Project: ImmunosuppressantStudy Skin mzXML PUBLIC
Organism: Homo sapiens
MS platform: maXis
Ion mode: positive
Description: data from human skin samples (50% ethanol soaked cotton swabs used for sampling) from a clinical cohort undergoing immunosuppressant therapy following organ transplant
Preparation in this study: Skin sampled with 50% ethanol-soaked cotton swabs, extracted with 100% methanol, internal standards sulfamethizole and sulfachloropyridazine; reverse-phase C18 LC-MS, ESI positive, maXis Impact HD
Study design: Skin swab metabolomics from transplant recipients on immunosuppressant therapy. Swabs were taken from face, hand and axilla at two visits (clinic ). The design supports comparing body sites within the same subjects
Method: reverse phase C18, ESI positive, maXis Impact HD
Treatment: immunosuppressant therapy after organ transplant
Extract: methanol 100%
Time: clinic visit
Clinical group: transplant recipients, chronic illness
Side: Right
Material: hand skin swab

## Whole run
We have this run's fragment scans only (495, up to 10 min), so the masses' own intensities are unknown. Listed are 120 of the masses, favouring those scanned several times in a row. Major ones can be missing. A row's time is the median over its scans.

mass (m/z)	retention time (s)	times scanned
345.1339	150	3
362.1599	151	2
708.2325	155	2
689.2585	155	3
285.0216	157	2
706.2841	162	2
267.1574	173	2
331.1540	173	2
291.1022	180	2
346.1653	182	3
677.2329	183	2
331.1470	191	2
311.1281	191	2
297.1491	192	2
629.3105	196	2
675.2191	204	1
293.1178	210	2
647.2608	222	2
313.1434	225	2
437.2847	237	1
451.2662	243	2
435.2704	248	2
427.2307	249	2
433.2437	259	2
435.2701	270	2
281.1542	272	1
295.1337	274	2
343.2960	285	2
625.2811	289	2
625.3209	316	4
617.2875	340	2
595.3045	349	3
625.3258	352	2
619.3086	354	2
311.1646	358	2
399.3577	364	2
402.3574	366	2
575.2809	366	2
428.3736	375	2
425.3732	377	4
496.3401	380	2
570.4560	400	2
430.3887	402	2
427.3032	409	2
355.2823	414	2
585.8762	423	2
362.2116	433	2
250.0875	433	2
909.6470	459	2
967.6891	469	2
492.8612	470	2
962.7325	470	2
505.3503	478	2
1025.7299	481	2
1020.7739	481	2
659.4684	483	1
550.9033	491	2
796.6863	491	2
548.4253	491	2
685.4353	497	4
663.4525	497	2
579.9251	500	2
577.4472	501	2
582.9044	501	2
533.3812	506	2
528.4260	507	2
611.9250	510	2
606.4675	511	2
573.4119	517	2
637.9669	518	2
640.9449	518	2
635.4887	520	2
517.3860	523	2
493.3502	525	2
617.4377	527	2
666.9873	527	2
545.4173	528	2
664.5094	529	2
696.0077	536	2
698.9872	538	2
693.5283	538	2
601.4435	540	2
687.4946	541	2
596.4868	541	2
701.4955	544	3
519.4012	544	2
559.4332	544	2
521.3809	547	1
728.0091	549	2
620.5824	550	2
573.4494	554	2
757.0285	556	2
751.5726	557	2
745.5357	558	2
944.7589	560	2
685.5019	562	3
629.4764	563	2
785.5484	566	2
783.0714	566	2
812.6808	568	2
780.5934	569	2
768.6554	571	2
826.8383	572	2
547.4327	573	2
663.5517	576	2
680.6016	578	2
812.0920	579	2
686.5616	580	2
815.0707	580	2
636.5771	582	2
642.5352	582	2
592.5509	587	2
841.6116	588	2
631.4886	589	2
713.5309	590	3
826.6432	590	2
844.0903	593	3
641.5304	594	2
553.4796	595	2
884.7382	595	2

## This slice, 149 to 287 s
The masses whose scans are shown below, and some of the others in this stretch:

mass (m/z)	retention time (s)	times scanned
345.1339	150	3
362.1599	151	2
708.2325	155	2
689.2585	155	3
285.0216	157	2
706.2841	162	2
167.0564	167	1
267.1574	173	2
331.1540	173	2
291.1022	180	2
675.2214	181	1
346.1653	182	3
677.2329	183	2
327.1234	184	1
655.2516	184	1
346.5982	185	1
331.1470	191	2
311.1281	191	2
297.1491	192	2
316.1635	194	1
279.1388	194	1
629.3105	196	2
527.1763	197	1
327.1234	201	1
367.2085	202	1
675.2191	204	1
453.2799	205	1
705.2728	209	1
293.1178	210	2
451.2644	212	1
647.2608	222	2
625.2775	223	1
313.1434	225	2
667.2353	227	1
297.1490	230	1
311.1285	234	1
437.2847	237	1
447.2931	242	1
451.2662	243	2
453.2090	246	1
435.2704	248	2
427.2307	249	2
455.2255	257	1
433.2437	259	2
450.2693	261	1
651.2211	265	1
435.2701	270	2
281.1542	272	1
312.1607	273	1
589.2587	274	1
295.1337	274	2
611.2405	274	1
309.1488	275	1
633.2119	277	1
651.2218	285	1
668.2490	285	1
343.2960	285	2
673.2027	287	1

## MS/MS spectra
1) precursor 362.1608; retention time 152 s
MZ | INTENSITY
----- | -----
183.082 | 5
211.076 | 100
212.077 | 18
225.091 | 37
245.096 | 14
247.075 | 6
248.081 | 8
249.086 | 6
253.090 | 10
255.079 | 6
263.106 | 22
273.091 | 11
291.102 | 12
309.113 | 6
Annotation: Likely formula C19H20O6 ([M+NH4]+, ion C19H24NO6+). (p = 0.90).
Peaks: 309.113: C19H17O4+ (2 H2O + NH3 lost) | 291.102: C19H15O3+ | 273.091: C19H13O2+ | 263.106: C18H15O2+ | 247.075: C17H11O2+ | 245.096: C18H13O+ | 225.091: C15H13O2+ (C4H11NO4 lost) | 211.076: C14H11O2+ (C5H13NO4 lost) | 183.082: C13H11O+ (C6H13NO5 lost)
Candidates for C19H20O6 [M+NH4]+, with the chance of each: 0.18 carpinontriol B, O=C1CCc2ccc(O)c(c2)-c2cc(ccc2O)CC(O)C(O)C1O | 0.08 Carpinontriol A, O=C1CC(O)C(O)Cc2ccc(O)c(c2)-c2cc(ccc2O)CC1O | 0.08 O=C1CC(O)Cc2ccc(O)c(c2)-c2cc(ccc2O)CC(O)C1O | 0.66 something else

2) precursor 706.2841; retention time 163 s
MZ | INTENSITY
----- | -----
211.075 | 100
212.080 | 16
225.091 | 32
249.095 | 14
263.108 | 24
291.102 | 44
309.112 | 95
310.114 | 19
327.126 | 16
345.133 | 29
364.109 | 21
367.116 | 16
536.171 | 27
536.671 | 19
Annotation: Likely formula C19H20O6 ([2M+NH4]+, ion C38H44NO12+). Another ion of the same compound would help confirm this. (p = 0.90).
Peaks: 536.171: C29H28O10+• | 367.116: C21H19O6+ | 364.109: C25H16O3+• | 345.133: C19H21O6+ | 327.126: C22H17NO2+• | 309.112: C19H17O4+ | 291.102: C19H15O3+ | 263.108: C18H15O2+ | 225.091: C15H13O2+ | 211.075: C14H11O2+

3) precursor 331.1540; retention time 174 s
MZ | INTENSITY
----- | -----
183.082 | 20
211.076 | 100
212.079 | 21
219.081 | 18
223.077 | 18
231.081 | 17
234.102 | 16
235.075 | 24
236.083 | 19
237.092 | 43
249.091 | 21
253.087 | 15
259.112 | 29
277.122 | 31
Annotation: Likely formula C19H22O5 ([M+H]+, ion C19H23O5+). (p = 0.97).
Peaks: 277.122: C19H17O2+ (3 H2O lost) | 259.112: C19H15O+ | 253.087: C16H13O3+ | 249.091: C17H13O2+ | 237.092: C16H13O2+ | 236.083: C16H12O2+• | 235.075: C16H11O2+ | 231.081: C17H11O+ | 219.081: C16H11O+ | 211.076: C14H11O2+ (C5H12O3 lost)
Candidates for C19H22O5 [M+H]+, with the chance of each: 0.13 Oc1ccc2cc1-c1cc(ccc1O)CC(O)C(O)CCC(O)C2 | 0.05 Oc1ccc2cc1-c1cc(ccc1O)CC(O)C(O)CC(O)CC2 | 0.82 something else

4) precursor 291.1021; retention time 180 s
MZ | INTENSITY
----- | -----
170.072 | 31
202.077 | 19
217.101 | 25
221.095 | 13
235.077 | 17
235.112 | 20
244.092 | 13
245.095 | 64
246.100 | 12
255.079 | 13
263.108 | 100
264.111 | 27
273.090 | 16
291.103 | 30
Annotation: The ion is C19H15O3+. (p = 1.00).
Peaks: 291.103: C19H15O3+ (precursor) | 273.090: C19H13O2+ (H2O lost) | 263.108: C18H15O2+ (CO lost) | 255.079: C19H11O+ (2 H2O lost) | 245.095: C18H13O+ (CH2O2 lost) | 235.112: C17H15O+ (C2O2 lost) | 235.077: C16H11O2+ (C3H4O lost) | 221.095: C16H13O+ (C3H2O2 lost) | 217.101: C17H13+ (C2H2O3 lost) | 202.077: C16H10+• | 170.072: C12H10O+•

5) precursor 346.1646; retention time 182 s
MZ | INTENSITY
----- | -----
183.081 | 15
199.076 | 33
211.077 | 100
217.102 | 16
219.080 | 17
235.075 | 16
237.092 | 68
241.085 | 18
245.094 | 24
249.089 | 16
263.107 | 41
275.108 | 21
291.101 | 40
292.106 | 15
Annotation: Likely formula C19H20O5 ([M+NH4]+, ion C19H24NO5+). (p = 0.94).
Peaks: 275.108: C19H15O2+ | 263.107: C18H15O2+ | 249.089: C17H13O2+ | 241.085: C15H13O3+ (C4H11NO2 lost) | 237.092: C16H13O2+ | 235.075: C16H11O2+ | 219.080: C16H11O+ | 217.102: C17H13+ | 211.077: C14H11O2+ (C5H13NO3 lost) | 199.076: C13H11O2+ (C6H13NO3 lost) | 183.081: C13H11O+ (C6H13NO4 lost)
Candidates for C19H20O5 [M+NH4]+, with the chance of each: 0.20 O=C1CCc2ccc(O)c(c2)-c2cc(ccc2O)CC(O)C(O)C1 | 0.12 Casuarinondiol, O=C1CCC(O)Cc2ccc(O)c(c2)-c2cc(ccc2O)CC1O | 0.68 something else

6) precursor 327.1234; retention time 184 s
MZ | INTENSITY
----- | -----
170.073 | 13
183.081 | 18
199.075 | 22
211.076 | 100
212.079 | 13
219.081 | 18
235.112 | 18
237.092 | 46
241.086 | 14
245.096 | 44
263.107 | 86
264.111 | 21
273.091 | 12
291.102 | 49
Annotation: Likely formula C19H18O5 ([M+H]+, ion C19H19O5+). (p = 0.75).
Peaks: 291.102: C19H15O3+ (2 H2O lost) | 273.091: C19H13O2+ (3 H2O lost) | 263.107: C18H15O2+ (CH2O2 + H2O lost) | 245.096: C18H13O+ | 241.086: C15H13O3+ (C4H6O2 lost) | 237.092: C16H13O2+ (C3H6O3 lost) | 235.112: C17H15O+ (C2H4O4 lost) | 219.081: C16H11O+ (C3H8O4 lost) | 211.076: C14H11O2+ (C5H8O3 lost) | 199.075: C13H11O2+ (C6H8O3 lost) | 183.081: C13H11O+ (C6H8O4 lost) | 170.073: C12H10O+•

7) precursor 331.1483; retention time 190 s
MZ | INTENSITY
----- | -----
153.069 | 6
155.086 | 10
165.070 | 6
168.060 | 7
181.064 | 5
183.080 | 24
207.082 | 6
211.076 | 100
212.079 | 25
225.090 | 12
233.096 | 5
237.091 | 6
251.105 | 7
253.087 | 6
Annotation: Likely calcium adduct ion: CaC17H25NO3+. (p = 0.60)

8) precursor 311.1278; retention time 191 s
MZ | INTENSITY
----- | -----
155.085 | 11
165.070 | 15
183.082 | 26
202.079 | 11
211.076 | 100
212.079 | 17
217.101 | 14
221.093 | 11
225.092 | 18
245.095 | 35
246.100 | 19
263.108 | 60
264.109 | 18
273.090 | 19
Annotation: Best ion formula, uncertain: C19H19O4+. (p = 0.84).
Peaks: 263.108: C18H15O2+ (CH4O2 lost) | 245.095: C18H13O+ | 225.092: C15H13O2+ (C4H6O2 lost) | 217.101: C17H13+ (C2H6O4 lost) | 211.076: C14H11O2+ (C5H8O2 lost) | 202.079: C16H10+• | 183.082: C13H11O+ (C6H8O3 lost) | 165.070: C13H9+ (C6H10O4 lost) | 155.085: C12H11+ (C7H8O4 lost)

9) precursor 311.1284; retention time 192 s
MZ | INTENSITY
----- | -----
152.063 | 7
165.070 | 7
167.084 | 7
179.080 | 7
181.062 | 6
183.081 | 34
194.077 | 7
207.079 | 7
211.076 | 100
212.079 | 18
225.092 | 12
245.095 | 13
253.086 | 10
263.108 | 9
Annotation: Likely formula C19H18O4 ([M+H]+, ion C19H19O4+). (p = 0.77).
Peaks: 263.108: C18H15O2+ (CH4O2 lost) | 253.086: C16H13O3+ (C3H6O lost) | 245.095: C18H13O+ | 225.092: C15H13O2+ (C4H6O2 lost) | 211.076: C14H11O2+ (C5H8O2 lost) | 183.081: C13H11O+ (C6H8O3 lost) | 165.070: C13H9+ (C6H10O4 lost)

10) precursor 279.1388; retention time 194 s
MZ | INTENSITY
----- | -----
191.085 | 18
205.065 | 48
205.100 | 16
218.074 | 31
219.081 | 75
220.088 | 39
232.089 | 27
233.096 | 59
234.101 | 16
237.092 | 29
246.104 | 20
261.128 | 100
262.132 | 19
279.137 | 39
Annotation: The ion is C19H19O2+. (p = 0.99).
Peaks: 279.137: C19H19O2+ (precursor) | 261.128: C19H17O+ (H2O lost) | 246.104: C18H14O+• | 237.092: C16H13O2+ (C3H6 lost) | 233.096: C17H13O+ (C2H6O lost) | 232.089: C17H12O+• | 220.088: C16H12O+• | 219.081: C16H11O+ (C3H8O lost) | 218.074: C16H10O+• | 205.100: C16H13+ (C3H6O2 lost) | 205.065: C15H9O+ (C4H10O lost) | 191.085: C15H11+ (C4H8O2 lost)

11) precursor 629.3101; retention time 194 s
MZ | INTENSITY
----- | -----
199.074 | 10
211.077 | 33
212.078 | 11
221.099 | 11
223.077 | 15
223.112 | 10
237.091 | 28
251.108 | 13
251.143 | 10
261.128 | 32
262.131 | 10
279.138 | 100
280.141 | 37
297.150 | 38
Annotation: The ion is C38H45O8+. (p = 0.99).
Peaks: 297.150: C19H21O3+ | 279.138: C19H19O2+ | 261.128: C19H17O+ | 251.143: C18H19O+ | 251.108: C17H15O2+ | 237.091: C16H13O2+ | 223.112: C16H15O+

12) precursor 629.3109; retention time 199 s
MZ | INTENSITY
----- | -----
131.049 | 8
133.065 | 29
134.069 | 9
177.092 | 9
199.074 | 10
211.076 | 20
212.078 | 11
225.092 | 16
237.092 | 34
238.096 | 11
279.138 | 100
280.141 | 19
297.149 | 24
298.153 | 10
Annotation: The ion is C38H45O8+. This scan alone may not settle the call. (p = 0.96).
Peaks: 297.149: C19H21O3+ | 279.138: C19H19O2+ | 237.092: C16H13O2+ | 225.092: C15H13O2+ | 211.076: C14H11O2+ | 177.092: C11H13O2+ | 133.065: C9H9O+ | 131.049: C9H7O+

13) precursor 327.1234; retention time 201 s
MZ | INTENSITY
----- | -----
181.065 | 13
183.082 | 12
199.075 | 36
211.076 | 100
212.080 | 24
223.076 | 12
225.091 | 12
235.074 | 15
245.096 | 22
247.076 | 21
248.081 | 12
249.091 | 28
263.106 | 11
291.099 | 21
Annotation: Likely formula C19H18O5 ([M+H]+, ion C19H19O5+). (p = 0.76).
Peaks: 263.106: C18H15O2+ (CH2O2 + H2O lost) | 249.091: C17H13O2+ (C2H6O3 lost) | 247.076: C17H11O2+ | 245.096: C18H13O+ | 235.074: C16H11O2+ (C3H8O3 lost) | 225.091: C15H13O2+ (C4H6O3 lost) | 223.076: C15H11O2+ (C4H8O3 lost) | 211.076: C14H11O2+ (C5H8O3 lost) | 199.075: C13H11O2+ (C6H8O3 lost) | 181.065: C13H9O+ (C6H10O4 lost)

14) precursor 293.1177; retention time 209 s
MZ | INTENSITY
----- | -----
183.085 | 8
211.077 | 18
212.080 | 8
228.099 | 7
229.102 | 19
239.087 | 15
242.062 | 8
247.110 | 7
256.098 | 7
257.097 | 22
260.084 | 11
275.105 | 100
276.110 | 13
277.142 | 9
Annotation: Likely formula C19H16O3 ([M+H]+, ion C19H17O3+). (p = 0.77).
Peaks: 275.105: C19H15O2+ (H2O lost) | 260.084: C18H12O2+• | 257.097: C19H13O+ (2 H2O lost) | 239.087: C19H11+ (3 H2O lost) | 229.102: C18H13+ (CH2O2 + H2O lost)

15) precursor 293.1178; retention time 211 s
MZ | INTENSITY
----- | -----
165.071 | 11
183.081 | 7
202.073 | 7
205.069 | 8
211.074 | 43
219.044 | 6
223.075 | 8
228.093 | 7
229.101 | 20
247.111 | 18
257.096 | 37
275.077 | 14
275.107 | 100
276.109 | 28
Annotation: Likely formula C19H16O3 ([M+H]+, ion C19H17O3+). (p = 0.88).
Peaks: 275.107: C19H15O2+ (H2O lost) | 257.096: C19H13O+ (2 H2O lost) | 247.111: C18H15O+ (CH2O2 lost) | 229.101: C18H13+ (CH2O2 + H2O lost) | 223.075: C15H11O2+ (C4H6O lost) | 183.081: C13H11O+ (C6H6O2 lost)
Candidates for C19H16O3 [M+H]+, with the chance of each: 0.07 Cc1cc2c3c(ccc2c2ccccc12)C(O)C(O)C1OC31 | 0.04 Cc1cc2ccccc2c2ccc3c(c12)C1OC1C(O)C3O | 0.89 something else

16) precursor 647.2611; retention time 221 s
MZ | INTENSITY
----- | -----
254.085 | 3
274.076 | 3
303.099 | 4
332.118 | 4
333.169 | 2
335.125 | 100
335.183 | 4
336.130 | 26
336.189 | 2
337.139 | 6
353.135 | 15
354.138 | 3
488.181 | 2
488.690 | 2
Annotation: The ion is C38H40NaO8+. (p = 0.97). Class: Coumarins and derivatives.
Peaks: 353.135: C19H22NaO5+ | 335.183: C17H28NaO5+ | 335.125: C19H20NaO4+ | 303.099: C18H16NaO3+

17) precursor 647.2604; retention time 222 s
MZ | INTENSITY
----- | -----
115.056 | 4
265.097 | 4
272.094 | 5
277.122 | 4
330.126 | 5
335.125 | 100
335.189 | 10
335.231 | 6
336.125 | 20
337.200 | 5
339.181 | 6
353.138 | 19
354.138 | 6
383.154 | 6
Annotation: The ion is C38H40NaO8+. This scan alone may not settle the call. (p = 0.95).
Peaks: 339.181: C18H27O6+ | 335.125: C19H20NaO4+ | 277.122: C19H17O2+

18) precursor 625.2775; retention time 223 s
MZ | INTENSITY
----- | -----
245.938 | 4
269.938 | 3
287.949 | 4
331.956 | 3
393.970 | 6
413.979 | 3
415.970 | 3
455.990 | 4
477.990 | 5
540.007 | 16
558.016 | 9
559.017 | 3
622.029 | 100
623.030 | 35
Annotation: Best ion formula, uncertain: C38H41O8+. Another ion of the same compound would help confirm this. Some main peaks are unassigned, so the spectrum may be mixed.

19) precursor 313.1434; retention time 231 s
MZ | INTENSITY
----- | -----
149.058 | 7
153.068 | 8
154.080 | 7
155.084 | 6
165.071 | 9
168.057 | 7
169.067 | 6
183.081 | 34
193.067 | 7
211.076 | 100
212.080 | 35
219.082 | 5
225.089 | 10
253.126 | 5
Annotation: Likely formula C19H20O4 ([M+H]+, ion C19H21O4+). This scan alone may not settle the call. (p = 0.75).
Peaks: 211.076: C14H11O2+ (C5H10O2 lost) | 183.081: C13H11O+ (C6H10O3 lost)

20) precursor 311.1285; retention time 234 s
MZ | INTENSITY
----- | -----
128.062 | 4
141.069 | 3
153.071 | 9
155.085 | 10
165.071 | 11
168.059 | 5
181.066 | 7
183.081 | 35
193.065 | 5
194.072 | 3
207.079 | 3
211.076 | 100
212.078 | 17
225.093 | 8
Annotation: Likely formula C19H18O4 ([M+H]+, ion C19H19O4+). (p = 0.72).
Peaks: 211.076: C14H11O2+ (C5H8O2 lost) | 193.065: C14H9O+ (C5H10O3 lost) | 183.081: C13H11O+ (C6H8O3 lost) | 181.066: C13H9O+ (C6H10O3 lost) | 155.085: C12H11+ (C7H8O4 lost) | 153.071: C12H9+ (C7H10O4 lost)
Candidates for C19H18O4 [M+H]+, with the chance of each: 0.07 O=C1CCc2ccc(O)c(c2)-c2cc(ccc2O)CCC(=O)C1 (in silico) | 0.06 O=C1C=CC(O)Cc2ccc(O)c(c2)-c2cc(ccc2O)CC1 | 0.87 something else

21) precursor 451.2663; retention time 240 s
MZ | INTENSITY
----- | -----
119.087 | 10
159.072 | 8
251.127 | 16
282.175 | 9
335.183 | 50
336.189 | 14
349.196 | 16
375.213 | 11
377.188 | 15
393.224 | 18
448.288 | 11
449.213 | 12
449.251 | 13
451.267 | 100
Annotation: Best ion formula, uncertain: C23H40NaO7+.

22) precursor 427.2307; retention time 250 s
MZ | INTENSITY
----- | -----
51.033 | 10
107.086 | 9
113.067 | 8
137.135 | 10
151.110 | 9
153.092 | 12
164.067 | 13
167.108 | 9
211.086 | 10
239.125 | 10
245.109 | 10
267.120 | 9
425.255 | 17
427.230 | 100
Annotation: Best ion formula, uncertain: C20H36NaO8+. Another ion of the same compound would help confirm this.

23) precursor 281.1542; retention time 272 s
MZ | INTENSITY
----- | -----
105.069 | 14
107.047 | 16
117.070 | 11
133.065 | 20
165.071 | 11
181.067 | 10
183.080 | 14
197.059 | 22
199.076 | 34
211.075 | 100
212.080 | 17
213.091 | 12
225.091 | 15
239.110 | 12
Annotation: Likely formula C19H20O2 ([M+H]+, ion C19H21O2+). (p = 0.89).
Peaks: 225.091: C15H13O2+ (C4H8 lost) | 213.091: C14H13O2+ (C5H8 lost) | 211.075: C14H11O2+ (C5H10 lost) | 199.076: C13H11O2+ (C6H10 lost) | 197.059: C13H9O2+ (C6H12 lost) | 183.080: C13H11O+ (C6H10O lost) | 133.065: C9H9O+ (C10H12O lost) | 117.070: C9H9+ (C10H12O2 lost) | 105.069: C8H9+ (C11H12O2 lost)
Candidates for C19H20O2 [M+H]+, with the chance of each: 0.47 Oc1ccc2cc1Oc1ccc(cc1)CCCC=CCC2 | 0.53 something else

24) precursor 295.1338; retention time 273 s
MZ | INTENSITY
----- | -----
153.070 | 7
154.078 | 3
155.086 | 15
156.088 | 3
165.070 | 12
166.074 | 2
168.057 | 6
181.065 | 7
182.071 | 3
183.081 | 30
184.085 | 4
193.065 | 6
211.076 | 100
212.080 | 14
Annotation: Best ion formula, uncertain: C19H19O3+. (p = 0.57).
Peaks: 211.076: C14H11O2+ (C5H8O lost) | 193.065: C14H9O+ (C5H10O2 lost) | 183.081: C13H11O+ (C6H8O2 lost) | 181.065: C13H9O+ (C6H10O2 lost) | 165.070: C13H9+ (C6H10O3 lost) | 155.086: C12H11+ (C7H8O3 lost) | 153.070: C12H9+ (C7H10O3 lost)

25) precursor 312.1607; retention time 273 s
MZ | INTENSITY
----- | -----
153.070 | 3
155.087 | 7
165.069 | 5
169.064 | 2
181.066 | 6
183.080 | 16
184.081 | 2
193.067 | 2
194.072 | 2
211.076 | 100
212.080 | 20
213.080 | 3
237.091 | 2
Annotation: Formula candidates: C19H22NO3+, score 0.34. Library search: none.

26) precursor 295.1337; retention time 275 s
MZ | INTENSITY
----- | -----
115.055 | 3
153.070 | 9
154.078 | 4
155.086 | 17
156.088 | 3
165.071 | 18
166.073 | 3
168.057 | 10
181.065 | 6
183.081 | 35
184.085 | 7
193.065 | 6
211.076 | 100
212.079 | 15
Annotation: Best ion formula, uncertain: C19H19O3+. (p = 0.57).
Peaks: 211.076: C14H11O2+ (C5H8O lost) | 193.065: C14H9O+ (C5H10O2 lost) | 183.081: C13H11O+ (C6H8O2 lost) | 181.065: C13H9O+ (C6H10O2 lost) | 165.071: C13H9+ (C6H10O3 lost) | 155.086: C12H11+ (C7H8O3 lost) | 153.070: C12H9+ (C7H10O3 lost)

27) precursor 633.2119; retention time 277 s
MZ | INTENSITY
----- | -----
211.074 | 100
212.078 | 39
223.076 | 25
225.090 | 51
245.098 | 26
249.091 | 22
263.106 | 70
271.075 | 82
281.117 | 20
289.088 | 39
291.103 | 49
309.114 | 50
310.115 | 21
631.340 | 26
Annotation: Formula candidates: C24H38N2NaO16+, score 0.09. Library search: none.

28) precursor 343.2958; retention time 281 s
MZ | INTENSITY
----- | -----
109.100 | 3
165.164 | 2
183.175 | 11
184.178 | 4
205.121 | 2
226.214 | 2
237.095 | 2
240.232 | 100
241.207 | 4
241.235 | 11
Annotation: The ion is C19H39N2O3+. (p = 0.98). Class: Carboxylic acids and derivatives. This scan alone may not settle the call.
Peaks: 240.232: C15H30NO+ (C4H9NO2 lost) | 183.175: C12H23O+ (C7H16N2O2 lost)

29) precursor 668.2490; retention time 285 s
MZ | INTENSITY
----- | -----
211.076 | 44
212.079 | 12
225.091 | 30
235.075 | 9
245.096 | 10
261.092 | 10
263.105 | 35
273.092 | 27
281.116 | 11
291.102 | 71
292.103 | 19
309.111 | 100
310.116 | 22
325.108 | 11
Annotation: Formula candidates: C30H42N3O12S+, score 0.17. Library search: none.

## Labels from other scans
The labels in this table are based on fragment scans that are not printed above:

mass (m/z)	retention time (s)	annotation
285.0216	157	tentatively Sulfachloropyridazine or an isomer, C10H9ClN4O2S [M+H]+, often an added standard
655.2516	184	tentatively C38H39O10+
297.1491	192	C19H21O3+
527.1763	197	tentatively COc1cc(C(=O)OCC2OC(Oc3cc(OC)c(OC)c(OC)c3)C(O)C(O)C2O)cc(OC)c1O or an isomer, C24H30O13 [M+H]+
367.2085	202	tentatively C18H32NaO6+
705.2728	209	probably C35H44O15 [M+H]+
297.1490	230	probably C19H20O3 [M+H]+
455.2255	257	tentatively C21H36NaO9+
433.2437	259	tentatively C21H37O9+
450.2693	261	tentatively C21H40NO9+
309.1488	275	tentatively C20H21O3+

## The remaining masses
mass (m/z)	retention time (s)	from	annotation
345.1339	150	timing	probably [M+H]+ of the molecule that gives 362.1599 (C19H20O6)
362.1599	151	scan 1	probably C19H20O6 [M+NH4]+
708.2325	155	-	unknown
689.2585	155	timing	probably [2M+H]+ of the molecule that gives 362.1599 (C19H20O6)
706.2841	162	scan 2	probably C19H20O6 [2M+NH4]+
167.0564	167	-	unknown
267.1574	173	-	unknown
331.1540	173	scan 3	probably C19H22O5 [M+H]+
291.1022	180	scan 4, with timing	probably [M+H-2H2O]+ of the molecule that gives 327.1234 (C19H18O5)
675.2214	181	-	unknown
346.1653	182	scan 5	probably C19H20O5 [M+NH4]+
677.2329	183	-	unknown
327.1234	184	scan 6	probably C19H18O5 [M+H]+
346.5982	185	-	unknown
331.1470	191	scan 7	probably a calcium adduct ion
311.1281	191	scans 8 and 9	probably C19H18O4 [M+H]+
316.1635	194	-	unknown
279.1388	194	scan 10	C19H19O2+
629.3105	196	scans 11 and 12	C38H45O8+
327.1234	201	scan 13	probably C19H18O5 [M+H]+
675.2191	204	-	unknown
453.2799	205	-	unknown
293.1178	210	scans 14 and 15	probably C19H16O3 [M+H]+
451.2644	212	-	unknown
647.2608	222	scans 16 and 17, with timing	probably [2M+Na]+ of the molecule that gives 313.1434 (C19H20O4)
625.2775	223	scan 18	tentatively C38H41O8+ (the spectrum may be mixed)
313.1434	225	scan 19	probably C19H20O4 [M+H]+
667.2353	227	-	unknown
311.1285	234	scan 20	probably C19H18O4 [M+H]+
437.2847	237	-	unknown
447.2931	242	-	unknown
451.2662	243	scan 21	tentatively C23H40NaO7+
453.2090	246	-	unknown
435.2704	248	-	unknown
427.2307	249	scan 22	tentatively C20H36NaO8+
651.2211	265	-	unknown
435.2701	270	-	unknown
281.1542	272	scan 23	probably C19H20O2 [M+H]+
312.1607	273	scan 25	unknown
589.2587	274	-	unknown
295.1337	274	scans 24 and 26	tentatively C19H19O3+
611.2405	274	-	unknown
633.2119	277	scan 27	unknown
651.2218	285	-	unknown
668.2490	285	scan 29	unknown
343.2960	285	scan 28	probably C19H39N2O3+
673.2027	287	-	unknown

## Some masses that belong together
- At 151 s, 3 masses probably come from one molecule, C19H20O6: 362.1599 [M+NH4]+, 345.1339 [M+H]+ and 689.2585 [2M+H]+.
- At 184 s, 2 masses probably come from one molecule, C19H18O5: 327.1234 [M+H]+ and 291.1022 [M+H-2H2O]+.
- At 225 s, 2 masses probably come from one molecule, C19H20O4: 313.1434 [M+H]+ and 647.2608 [2M+Na]+.